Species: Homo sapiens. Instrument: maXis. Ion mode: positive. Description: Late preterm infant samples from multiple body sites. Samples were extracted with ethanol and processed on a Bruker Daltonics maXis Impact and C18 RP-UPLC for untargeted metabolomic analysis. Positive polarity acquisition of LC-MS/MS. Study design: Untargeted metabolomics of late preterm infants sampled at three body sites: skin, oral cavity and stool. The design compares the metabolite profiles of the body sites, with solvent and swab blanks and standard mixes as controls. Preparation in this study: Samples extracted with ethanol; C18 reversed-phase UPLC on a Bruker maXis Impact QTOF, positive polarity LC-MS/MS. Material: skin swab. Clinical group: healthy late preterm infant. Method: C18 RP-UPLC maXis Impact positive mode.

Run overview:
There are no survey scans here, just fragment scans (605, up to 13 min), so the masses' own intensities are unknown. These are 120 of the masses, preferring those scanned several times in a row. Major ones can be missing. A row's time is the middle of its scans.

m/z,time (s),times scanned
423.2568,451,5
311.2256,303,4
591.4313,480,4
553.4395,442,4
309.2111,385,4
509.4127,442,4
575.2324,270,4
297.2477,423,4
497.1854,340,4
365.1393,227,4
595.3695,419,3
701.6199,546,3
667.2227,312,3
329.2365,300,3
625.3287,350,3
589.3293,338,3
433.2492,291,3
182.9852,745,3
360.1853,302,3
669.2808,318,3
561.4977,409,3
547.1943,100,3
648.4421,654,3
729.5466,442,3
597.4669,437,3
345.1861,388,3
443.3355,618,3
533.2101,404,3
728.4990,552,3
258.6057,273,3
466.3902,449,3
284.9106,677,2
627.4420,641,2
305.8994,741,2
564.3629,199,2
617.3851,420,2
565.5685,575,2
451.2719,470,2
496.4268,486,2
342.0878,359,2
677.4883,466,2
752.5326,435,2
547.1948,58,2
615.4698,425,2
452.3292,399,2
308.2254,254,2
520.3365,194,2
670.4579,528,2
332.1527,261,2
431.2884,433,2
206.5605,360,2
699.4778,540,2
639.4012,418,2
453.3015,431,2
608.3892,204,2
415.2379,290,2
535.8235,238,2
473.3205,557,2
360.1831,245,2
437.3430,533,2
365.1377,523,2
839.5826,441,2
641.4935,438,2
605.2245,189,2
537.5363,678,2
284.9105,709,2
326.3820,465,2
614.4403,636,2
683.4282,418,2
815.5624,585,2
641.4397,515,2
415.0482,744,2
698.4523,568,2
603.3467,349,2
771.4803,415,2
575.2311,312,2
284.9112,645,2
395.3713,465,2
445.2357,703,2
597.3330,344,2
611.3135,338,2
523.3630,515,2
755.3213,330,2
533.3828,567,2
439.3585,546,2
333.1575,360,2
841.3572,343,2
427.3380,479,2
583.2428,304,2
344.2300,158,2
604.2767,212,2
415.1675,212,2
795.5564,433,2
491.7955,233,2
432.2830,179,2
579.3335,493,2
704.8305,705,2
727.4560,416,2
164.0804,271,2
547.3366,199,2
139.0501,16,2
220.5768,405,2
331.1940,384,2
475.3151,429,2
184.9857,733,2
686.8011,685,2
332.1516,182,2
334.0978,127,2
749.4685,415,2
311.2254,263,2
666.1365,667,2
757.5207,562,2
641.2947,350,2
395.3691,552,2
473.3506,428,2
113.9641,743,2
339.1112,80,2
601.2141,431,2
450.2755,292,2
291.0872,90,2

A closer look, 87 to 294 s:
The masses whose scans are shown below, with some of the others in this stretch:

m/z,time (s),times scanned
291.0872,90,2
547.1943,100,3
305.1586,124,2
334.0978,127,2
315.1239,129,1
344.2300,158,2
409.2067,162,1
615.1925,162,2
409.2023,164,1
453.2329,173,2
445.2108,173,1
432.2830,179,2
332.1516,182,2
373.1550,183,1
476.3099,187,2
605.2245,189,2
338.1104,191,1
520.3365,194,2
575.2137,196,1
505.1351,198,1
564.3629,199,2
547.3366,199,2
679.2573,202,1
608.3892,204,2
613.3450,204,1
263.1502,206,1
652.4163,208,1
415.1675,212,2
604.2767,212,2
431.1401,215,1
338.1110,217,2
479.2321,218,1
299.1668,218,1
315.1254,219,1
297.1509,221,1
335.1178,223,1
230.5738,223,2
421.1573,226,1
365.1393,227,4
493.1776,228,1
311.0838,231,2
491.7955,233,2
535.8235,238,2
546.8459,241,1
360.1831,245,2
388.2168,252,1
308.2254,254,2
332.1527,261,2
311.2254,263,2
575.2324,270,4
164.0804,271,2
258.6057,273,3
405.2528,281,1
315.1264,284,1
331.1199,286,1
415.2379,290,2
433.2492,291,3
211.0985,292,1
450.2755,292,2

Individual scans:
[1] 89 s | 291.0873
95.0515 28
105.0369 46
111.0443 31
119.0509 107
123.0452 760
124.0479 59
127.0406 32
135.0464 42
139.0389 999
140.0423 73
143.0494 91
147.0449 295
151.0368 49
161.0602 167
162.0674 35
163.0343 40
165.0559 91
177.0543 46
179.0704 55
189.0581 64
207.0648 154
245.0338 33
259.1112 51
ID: [M+H]+, C15H14O6, Oc1cc(O)c2c(c1)OC(c1ccc(O)c(O)c1)C(O)C2, epicatechin [level 2] The isomer 3`,4,4`,5,7-Pentahydroxyflavan (Oc1cc(O)c2c(c1)OC(c1ccc(O)c(O)c1)CC2O) fits about as well.
Annotated peaks: 111.0443 = C6H7O2+ | 119.0509 = C8H7O+ | 123.0452 = C7H7O2+ | 127.0406 = C6H7O3+ | 139.0389 = C7H7O3+ | 143.0494 = C10H7O+ | 147.0449 = C9H7O2+ | 161.0602 = C10H9O2+ | 165.0559 = C9H9O3+ | 177.0543 = C10H9O3+ | 179.0704 = C10H11O3+ | 207.0648 = C11H11O4+

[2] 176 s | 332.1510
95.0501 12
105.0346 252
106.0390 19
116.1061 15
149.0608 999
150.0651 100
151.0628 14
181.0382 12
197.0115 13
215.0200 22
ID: C18H18O5, seen as [M+NH4]+; assigned to Diethylene glycol dibenzoate, O=C(OCCOCCOC(=O)c1ccccc1)c1ccccc1. Likely class: Benzene and substituted derivatives.
Chance of each structure for C18H18O5 [M+NH4]+: Diethylene glycol dibenzoate, O=C(OCCOCCOC(=O)c1ccccc1)c1ccccc1, p=0.97 | none of these, p=0.03
Annotated peaks: 105.0346 = C7H5O+ benzoyl | 149.0608 = C9H9O2+ (piece *CCOC(=O)c1ccccc1)

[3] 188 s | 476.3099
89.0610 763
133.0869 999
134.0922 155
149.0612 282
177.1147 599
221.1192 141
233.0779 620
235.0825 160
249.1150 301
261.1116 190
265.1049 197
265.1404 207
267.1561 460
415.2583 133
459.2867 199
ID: The ion is C20H46NO11+.
Annotated peaks: 89.0610 = C4H9O2+ | 133.0869 = C6H13O3+ | 149.0612 = C9H9O2+ | 221.1192 = C13H17O3+ | 261.1116 = C15H17O4+ | 415.2583 = C18H39O10+

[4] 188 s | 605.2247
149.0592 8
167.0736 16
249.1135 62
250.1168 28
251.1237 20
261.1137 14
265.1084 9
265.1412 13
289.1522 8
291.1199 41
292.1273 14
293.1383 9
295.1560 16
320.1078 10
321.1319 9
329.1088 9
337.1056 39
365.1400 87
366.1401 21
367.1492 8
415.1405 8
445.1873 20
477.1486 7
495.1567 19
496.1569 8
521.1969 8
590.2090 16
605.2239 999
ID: C28H38NaO13+; most likely C28H38O13 as [M+Na]+. No structure assigned. This scan alone may not settle the call.
Annotated peaks: 249.1135 = C14H17O4+ | 251.1237 = C12H20NaO4+ | 261.1137 = C15H17O4+ | 265.1084 = C14H17O5+ | 295.1560 = C16H23O5+ | 329.1088 = C11H21O11+ | 337.1056 = C18H18NaO5+ | 367.1492 = C20H24NaO5+ | 605.2239 = C28H38NaO13+ (precursor)

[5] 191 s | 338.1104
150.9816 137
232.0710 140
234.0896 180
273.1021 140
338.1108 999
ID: [M+Na]+ of C18H18O5; best candidate, uncertain: Diethylene glycol dibenzoate, O=C(OCCOCCOC(=O)c1ccccc1)c1ccccc1. What was isolated is the M+1 isotope of that ion.

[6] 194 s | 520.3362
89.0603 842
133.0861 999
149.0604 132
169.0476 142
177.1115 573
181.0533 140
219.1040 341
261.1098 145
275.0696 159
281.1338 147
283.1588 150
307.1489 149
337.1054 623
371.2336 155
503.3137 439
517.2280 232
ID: The ion is C22H50NO12+. Likely class: Organooxygen compounds.
Annotated peaks: 89.0603 = C4H9O2+ | 133.0861 = C6H13O3+ | 149.0604 = C9H9O2+ | 177.1115 = C8H17O4+ | 261.1098 = C15H17O4+

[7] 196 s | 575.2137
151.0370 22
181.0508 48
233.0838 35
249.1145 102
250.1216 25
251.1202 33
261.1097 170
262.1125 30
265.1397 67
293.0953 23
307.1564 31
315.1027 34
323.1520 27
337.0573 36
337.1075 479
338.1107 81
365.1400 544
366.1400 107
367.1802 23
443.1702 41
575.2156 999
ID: [M+Na]+ of C27H36O12; probably Lyoniside, COc1cc(C2c3c(cc(OC)c(O)c3OC)CC(CO)C2COC2OCC(O)C(O)C2O)cc(OC)c1O or a near isomer. This scan alone may not settle the call.
Chance of each structure for C27H36O12 [M+Na]+: Lyoniside, COc1cc(C2c3c(cc(OC)c(O)c3OC)CC(CO)C2COC2OCC(O)C(O)C2O)cc(OC)c1O, p=0.21 | COc1cc(C2c3c(cc(OC)c(OC4OCC(O)C(O)C4O)c3OC)CC(CO)C2CO)cc(OC)c1O, p=0.04 | none of these, p=0.75
Annotated peaks: 181.0508 = C9H9O4+ | 233.0838 = C13H13O4+ | 249.1145 = C14H17O4+ | 265.1397 = C13H22NaO4+ | 307.1564 = C17H23O5+ | 323.1520 = C17H23O6+ | 575.2156 = C27H36NaO12+ (precursor)

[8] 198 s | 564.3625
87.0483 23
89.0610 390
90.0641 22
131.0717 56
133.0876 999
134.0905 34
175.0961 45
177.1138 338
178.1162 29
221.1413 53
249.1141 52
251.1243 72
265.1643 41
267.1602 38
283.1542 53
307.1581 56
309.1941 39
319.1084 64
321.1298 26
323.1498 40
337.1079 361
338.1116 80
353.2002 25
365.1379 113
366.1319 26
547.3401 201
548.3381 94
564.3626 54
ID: C24H50O13, seen as [M+NH4]+; assigned to dodecaethylene glycol, OCCOCCOCCOCCOCCOCCOCCOCCOCCOCCOCCOCCO.
Chance of each structure for C24H50O13 [M+NH4]+: dodecaethylene glycol, OCCOCCOCCOCCOCCOCCOCCOCCOCCOCCOCCOCCO, p=0.91 | none of these, p=0.09
Annotated peaks: 89.0610 = C4H9O2+ (piece *CCOCCO) | 131.0717 = C6H11O3+ | 133.0876 = C6H13O3+ (piece *CCOCCOCCO) | 175.0961 = C8H15O4+ | 177.1138 = C8H17O4+ (piece *CCOCCOCCOCCO) | 249.1141 = C14H17O4+ | 265.1643 = C12H25O6+ (piece *CCOCCOCCOCCOCCOCCO) | 283.1542 = C15H23O5+ | 564.3626 = C24H54NO13+ (precursor)

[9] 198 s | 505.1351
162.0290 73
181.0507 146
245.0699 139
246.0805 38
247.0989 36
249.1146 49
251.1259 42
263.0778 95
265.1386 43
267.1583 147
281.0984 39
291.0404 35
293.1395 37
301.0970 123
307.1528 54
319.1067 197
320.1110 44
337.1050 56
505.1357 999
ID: C22H26NaO12+; most likely C22H26O12 as [M+Na]+. No structure assigned. This scan alone may not settle the call.
Chance of each structure for C22H26O12 [M+Na]+: COc1cc(OC2OC(COC(=O)c3cc(OC)c(O)c(OC)c3)C(O)C(O)C2O)ccc1O, p=0.20 | 4-Hydroxy-2-methoxyphenol 1-O-(6-O-syringoyl)glucoside, COc1cc(O)ccc1OC1OC(COC(=O)c2cc(OC)c(O)c(OC)c2)C(O)C(O)C1O, p=0.18 | none of these, p=0.62
Annotated peaks: 181.0507 = C9H9O4+ | 247.0989 = C14H15O4+ | 249.1146 = C14H17O4+ | 263.0778 = C10H15O8+ | 319.1067 = C13H19O9+ | 505.1357 = C22H26NaO12+ (precursor)

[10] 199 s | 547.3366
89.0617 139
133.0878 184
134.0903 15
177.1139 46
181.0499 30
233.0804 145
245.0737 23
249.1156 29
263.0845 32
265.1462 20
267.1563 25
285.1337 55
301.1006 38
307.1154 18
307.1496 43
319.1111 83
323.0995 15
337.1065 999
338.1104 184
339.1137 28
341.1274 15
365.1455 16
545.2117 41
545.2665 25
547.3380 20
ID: Elutes with scan 8, and the two masses fit one molecule, C24H50O13, as [M+NH4]+ there and [M+H]+ here. The ion is then C24H51O13+.

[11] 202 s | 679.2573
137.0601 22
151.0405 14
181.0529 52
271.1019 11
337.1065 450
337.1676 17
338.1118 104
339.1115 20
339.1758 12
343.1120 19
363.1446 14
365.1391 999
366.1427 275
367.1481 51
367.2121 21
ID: Tentative composition C38H40NaO10+. This ion alone may not settle the call.

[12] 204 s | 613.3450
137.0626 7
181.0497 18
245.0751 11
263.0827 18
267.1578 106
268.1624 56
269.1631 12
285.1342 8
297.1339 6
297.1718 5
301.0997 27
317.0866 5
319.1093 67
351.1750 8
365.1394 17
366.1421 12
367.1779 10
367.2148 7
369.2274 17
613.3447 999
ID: C26H54O14, seen as [M+Na]+; assigned to HO-PEG13-OH, OCCOCCOCCOCCOCCOCCOCCOCCOCCOCCOCCOCCOCCO. This ion alone may not settle the call.
Annotated peaks: 181.0497 = C9H9O4+ | 297.1718 = C16H25O5+ | 365.1394 = C13H26NaO10+ | 613.3447 = C26H54NaO14+ (precursor)

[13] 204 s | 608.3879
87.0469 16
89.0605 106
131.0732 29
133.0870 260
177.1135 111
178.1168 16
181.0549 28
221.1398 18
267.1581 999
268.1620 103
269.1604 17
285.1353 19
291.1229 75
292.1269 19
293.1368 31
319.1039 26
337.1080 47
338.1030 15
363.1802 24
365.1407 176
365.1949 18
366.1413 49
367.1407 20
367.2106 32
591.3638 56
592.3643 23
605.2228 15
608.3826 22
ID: Appears at about the same time as scan 12, and together they fit one molecule, C26H54O14, as [M+Na]+ there and [M+NH4]+ here. [M+NH4]+ of C26H54O14; best candidate, uncertain: HO-PEG13-OH, OCCOCCOCCOCCOCCOCCOCCOCCOCCOCCOCCOCCOCCO.
Chance of each structure for C26H54O14 [M+NH4]+: HO-PEG13-OH, OCCOCCOCCOCCOCCOCCOCCOCCOCCOCCOCCOCCOCCO, p=0.68 | none of these, p=0.32
Annotated peaks: 89.0605 = C4H9O2+ | 133.0870 = C6H13O3+ | 177.1135 = C8H17O4+ | 267.1581 = C15H23O4+ | 291.1229 = C16H19O5+ | 591.3638 = C26H55O14+ | 608.3826 = C26H58NO14+ (precursor)

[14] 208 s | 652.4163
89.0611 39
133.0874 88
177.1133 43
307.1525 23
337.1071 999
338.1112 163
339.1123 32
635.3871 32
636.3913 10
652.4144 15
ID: Tentative composition C28H62NO15+.

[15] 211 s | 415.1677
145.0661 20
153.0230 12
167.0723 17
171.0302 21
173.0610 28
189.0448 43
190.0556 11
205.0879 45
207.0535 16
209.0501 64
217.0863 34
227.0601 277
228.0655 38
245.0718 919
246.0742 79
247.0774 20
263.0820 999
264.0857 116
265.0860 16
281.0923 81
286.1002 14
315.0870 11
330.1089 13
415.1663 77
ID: Tentative formulas, best first: C22H27N2O4S+ 0.24. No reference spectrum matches.

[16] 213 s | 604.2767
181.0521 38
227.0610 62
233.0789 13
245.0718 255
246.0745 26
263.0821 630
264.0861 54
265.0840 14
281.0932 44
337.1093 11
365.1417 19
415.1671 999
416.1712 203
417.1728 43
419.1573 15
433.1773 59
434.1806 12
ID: C30H39N5NaO7+; most likely C30H39N5O7 as [M+Na]+. No structure assigned. This ion alone may not settle the call.

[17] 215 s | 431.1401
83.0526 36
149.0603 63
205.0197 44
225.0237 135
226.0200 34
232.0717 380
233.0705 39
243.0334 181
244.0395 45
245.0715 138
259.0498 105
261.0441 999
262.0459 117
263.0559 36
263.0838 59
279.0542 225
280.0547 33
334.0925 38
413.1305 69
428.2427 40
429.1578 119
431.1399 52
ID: Probably not a sample metabolite as such: iron adduct ion, FeC18H31O8+.

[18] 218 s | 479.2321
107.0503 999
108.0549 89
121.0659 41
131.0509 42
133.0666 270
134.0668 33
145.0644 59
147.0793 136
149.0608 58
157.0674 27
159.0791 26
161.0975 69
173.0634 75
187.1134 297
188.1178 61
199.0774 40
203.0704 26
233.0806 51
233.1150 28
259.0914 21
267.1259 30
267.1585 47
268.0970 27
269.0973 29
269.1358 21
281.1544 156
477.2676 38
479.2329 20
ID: C25H35O9+; most likely C25H34O9 as [M+H]+. No structure assigned.
Chance of each structure for C25H34O9 [M+H]+: OCC1OC(OC(CCc2ccc(O)cc2)CC(O)CCc2ccc(O)cc2)C(O)C(O)C1O, p=0.23 | none of these, p=0.77
Annotated peaks: 107.0503 = C7H7O+ | 121.0659 = C8H9O+ | 131.0509 = C9H7O+ | 133.0666 = C9H9O+ | 145.0644 = C10H9O+ | 147.0793 = C10H11O+ | 149.0608 = C9H9O2+ | 161.0975 = C11H13O+ | 187.1134 = C13H15O+ | 233.0806 = C13H13O4+ | 267.1585 = C15H23O4+ | 281.1544 = C19H21O2+ | 479.2329 = C25H35O9+ (precursor)

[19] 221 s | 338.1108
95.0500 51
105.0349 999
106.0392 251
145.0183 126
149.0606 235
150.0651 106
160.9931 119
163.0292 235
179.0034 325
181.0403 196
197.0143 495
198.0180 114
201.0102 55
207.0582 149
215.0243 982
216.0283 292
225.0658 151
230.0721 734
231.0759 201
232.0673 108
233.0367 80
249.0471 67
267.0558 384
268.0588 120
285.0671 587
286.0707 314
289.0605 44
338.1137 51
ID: Tentative composition C18H18NaO5+. What was isolated is the M+1 isotope of that ion.

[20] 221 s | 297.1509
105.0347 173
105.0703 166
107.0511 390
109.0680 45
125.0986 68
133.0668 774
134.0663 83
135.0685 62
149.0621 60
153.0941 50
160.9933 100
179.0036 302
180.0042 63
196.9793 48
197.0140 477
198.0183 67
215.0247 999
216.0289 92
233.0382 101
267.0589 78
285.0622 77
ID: The ion is C19H21O3+. This scan alone may not settle the call. Some main peaks are unassigned, so the spectrum may be mixed.

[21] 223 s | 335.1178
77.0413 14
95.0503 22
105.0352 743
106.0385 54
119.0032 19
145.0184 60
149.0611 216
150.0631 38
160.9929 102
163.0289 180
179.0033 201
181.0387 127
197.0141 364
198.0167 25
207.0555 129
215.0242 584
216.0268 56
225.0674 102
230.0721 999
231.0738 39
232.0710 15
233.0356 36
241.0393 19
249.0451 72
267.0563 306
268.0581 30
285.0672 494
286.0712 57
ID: Mass differences fit C5H8 to 267.0563. Tentative formulas, best first: C15H19N4O3S+ 0.43. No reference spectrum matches.

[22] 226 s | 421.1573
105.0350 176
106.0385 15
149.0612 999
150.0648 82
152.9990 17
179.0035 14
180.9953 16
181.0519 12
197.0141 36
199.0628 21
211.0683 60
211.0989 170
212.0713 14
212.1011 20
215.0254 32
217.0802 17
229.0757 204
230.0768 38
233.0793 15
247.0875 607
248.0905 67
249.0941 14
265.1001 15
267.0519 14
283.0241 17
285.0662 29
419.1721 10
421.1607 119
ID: Tentative formulas, best first: C15H25N4O10+ 0.16. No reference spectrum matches.

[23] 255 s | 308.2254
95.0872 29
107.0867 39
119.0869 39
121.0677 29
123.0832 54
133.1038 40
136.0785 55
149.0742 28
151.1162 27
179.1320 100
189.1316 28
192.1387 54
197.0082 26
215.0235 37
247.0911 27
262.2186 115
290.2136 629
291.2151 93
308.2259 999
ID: C18H30NO3+; most likely C18H29NO3 as [M+H]+. No structure assigned.
Annotated peaks: 95.0872 = C7H11+ | 107.0867 = C8H11+ | 119.0869 = C9H11+ | 192.1387 = C12H18NO+ | 262.2186 = C17H28NO+ | 290.2136 = C18H28NO2+ | 308.2259 = C18H30NO3+ (precursor)

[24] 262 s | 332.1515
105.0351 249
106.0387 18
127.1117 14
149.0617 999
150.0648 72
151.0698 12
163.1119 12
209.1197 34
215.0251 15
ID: C18H18O5, seen as [M+NH4]+; assigned to Diethylene glycol dibenzoate, O=C(OCCOCCOC(=O)c1ccccc1)c1ccccc1.
Chance of each structure for C18H18O5 [M+NH4]+: Diethylene glycol dibenzoate, O=C(OCCOCCOC(=O)c1ccccc1)c1ccccc1, p=0.97 | none of these, p=0.03
Annotated peaks: 105.0351 = C7H5O+ benzoyl | 149.0617 = C9H9O2+ (piece *CCOC(=O)c1ccccc1)

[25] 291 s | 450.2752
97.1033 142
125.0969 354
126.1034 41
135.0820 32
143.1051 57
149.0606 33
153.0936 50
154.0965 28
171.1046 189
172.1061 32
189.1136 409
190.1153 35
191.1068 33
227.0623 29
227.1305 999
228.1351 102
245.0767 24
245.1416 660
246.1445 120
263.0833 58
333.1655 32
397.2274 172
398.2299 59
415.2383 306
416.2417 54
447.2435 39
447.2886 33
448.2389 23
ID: The ion is C21H40NO9+.
Annotated peaks: 125.0969 = C8H13O+ | 143.1051 = C8H15O2+ | 189.1136 = C9H17O4+ | 397.2274 = C21H33O7+ | 415.2383 = C21H35O8+

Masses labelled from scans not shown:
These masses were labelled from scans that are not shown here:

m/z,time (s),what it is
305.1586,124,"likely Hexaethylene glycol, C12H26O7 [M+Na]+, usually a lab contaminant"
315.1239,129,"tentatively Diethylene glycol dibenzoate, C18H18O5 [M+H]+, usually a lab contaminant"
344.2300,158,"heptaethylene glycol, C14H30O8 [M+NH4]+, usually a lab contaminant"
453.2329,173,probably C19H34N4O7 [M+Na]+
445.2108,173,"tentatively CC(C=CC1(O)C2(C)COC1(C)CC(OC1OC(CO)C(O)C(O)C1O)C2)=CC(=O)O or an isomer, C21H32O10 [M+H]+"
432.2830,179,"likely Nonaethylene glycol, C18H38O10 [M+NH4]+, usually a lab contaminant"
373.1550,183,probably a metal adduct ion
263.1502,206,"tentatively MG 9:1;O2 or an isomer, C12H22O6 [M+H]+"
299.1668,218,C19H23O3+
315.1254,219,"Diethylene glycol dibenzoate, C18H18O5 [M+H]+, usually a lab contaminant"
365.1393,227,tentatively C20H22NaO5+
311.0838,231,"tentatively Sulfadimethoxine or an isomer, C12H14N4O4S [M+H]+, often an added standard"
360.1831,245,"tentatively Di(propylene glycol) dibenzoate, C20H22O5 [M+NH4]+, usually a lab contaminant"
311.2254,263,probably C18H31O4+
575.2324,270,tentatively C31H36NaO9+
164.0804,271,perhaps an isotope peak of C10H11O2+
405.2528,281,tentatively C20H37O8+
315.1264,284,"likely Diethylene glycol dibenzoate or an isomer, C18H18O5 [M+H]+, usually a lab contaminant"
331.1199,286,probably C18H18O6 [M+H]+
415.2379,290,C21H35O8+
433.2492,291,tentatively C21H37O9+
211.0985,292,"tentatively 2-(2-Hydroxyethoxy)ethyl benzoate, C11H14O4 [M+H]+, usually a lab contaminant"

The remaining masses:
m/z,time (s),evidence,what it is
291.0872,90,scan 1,"putatively epicatechin or an isomer, C15H14O6 [M+H]+"
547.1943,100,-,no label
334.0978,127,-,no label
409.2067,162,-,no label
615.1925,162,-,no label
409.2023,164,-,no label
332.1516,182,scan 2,"Diethylene glycol dibenzoate, C18H18O5 [M+NH4]+, usually a lab contaminant"
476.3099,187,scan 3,C20H46NO11+
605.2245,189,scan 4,probably C28H38O13 [M+Na]+
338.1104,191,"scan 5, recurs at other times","perhaps an isotope peak of C18H18NaO5+ (perhaps background, or a peak's tail)"
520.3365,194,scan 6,C22H50NO12+
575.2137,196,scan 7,"likely Lyoniside or an isomer, C27H36O12 [M+Na]+"
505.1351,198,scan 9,probably C22H26O12 [M+Na]+
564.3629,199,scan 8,"dodecaethylene glycol, C24H50O13 [M+NH4]+, usually a lab contaminant"
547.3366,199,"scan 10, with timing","probably [M+H]+ of the molecule that gives 564.3629 (dodecaethylene glycol), usually a lab contaminant"
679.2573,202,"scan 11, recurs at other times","tentatively C38H40NaO10+ (perhaps background, or a peak's tail)"
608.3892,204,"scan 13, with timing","probably [M+NH4]+ of the molecule that gives 613.3450 (likely HO-PEG13-OH), usually a lab contaminant"
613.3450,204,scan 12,"likely HO-PEG13-OH, C26H54O14 [M+Na]+, usually a lab contaminant"
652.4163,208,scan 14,tentatively C28H62NO15+
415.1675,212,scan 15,no label
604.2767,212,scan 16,probably C30H39N5O7 [M+Na]+
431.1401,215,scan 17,probably an iron adduct ion
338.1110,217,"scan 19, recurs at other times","perhaps an isotope peak of C18H18NaO5+ (perhaps background, or a peak's tail)"
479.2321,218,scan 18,probably C25H34O9 [M+H]+
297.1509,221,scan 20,probably C19H21O3+ (the spectrum may be mixed)
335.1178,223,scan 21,no label
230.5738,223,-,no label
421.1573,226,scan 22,no label
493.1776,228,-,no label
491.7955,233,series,"probably a PEG-type polymer or detergent, in a series 44.026 Da apart in neutral mass"
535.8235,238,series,"probably a PEG-type polymer or detergent, in a series 44.026 Da apart in neutral mass"
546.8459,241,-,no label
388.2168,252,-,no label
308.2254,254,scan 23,probably C18H29NO3 [M+H]+
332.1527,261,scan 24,"Diethylene glycol dibenzoate, C18H18O5 [M+NH4]+, usually a lab contaminant"
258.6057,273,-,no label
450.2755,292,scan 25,C21H40NO9+

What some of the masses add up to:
- At 199 s, 2 masses probably come from one molecule, dodecaethylene glycol (C24H50O13), usually a lab contaminant: 564.3629 [M+NH4]+ and 547.3366 [M+H]+.
- At 204 s, 2 masses probably come from one molecule, likely HO-PEG13-OH (C26H54O14), usually a lab contaminant: 613.3450 [M+Na]+ and 608.3892 [M+NH4]+.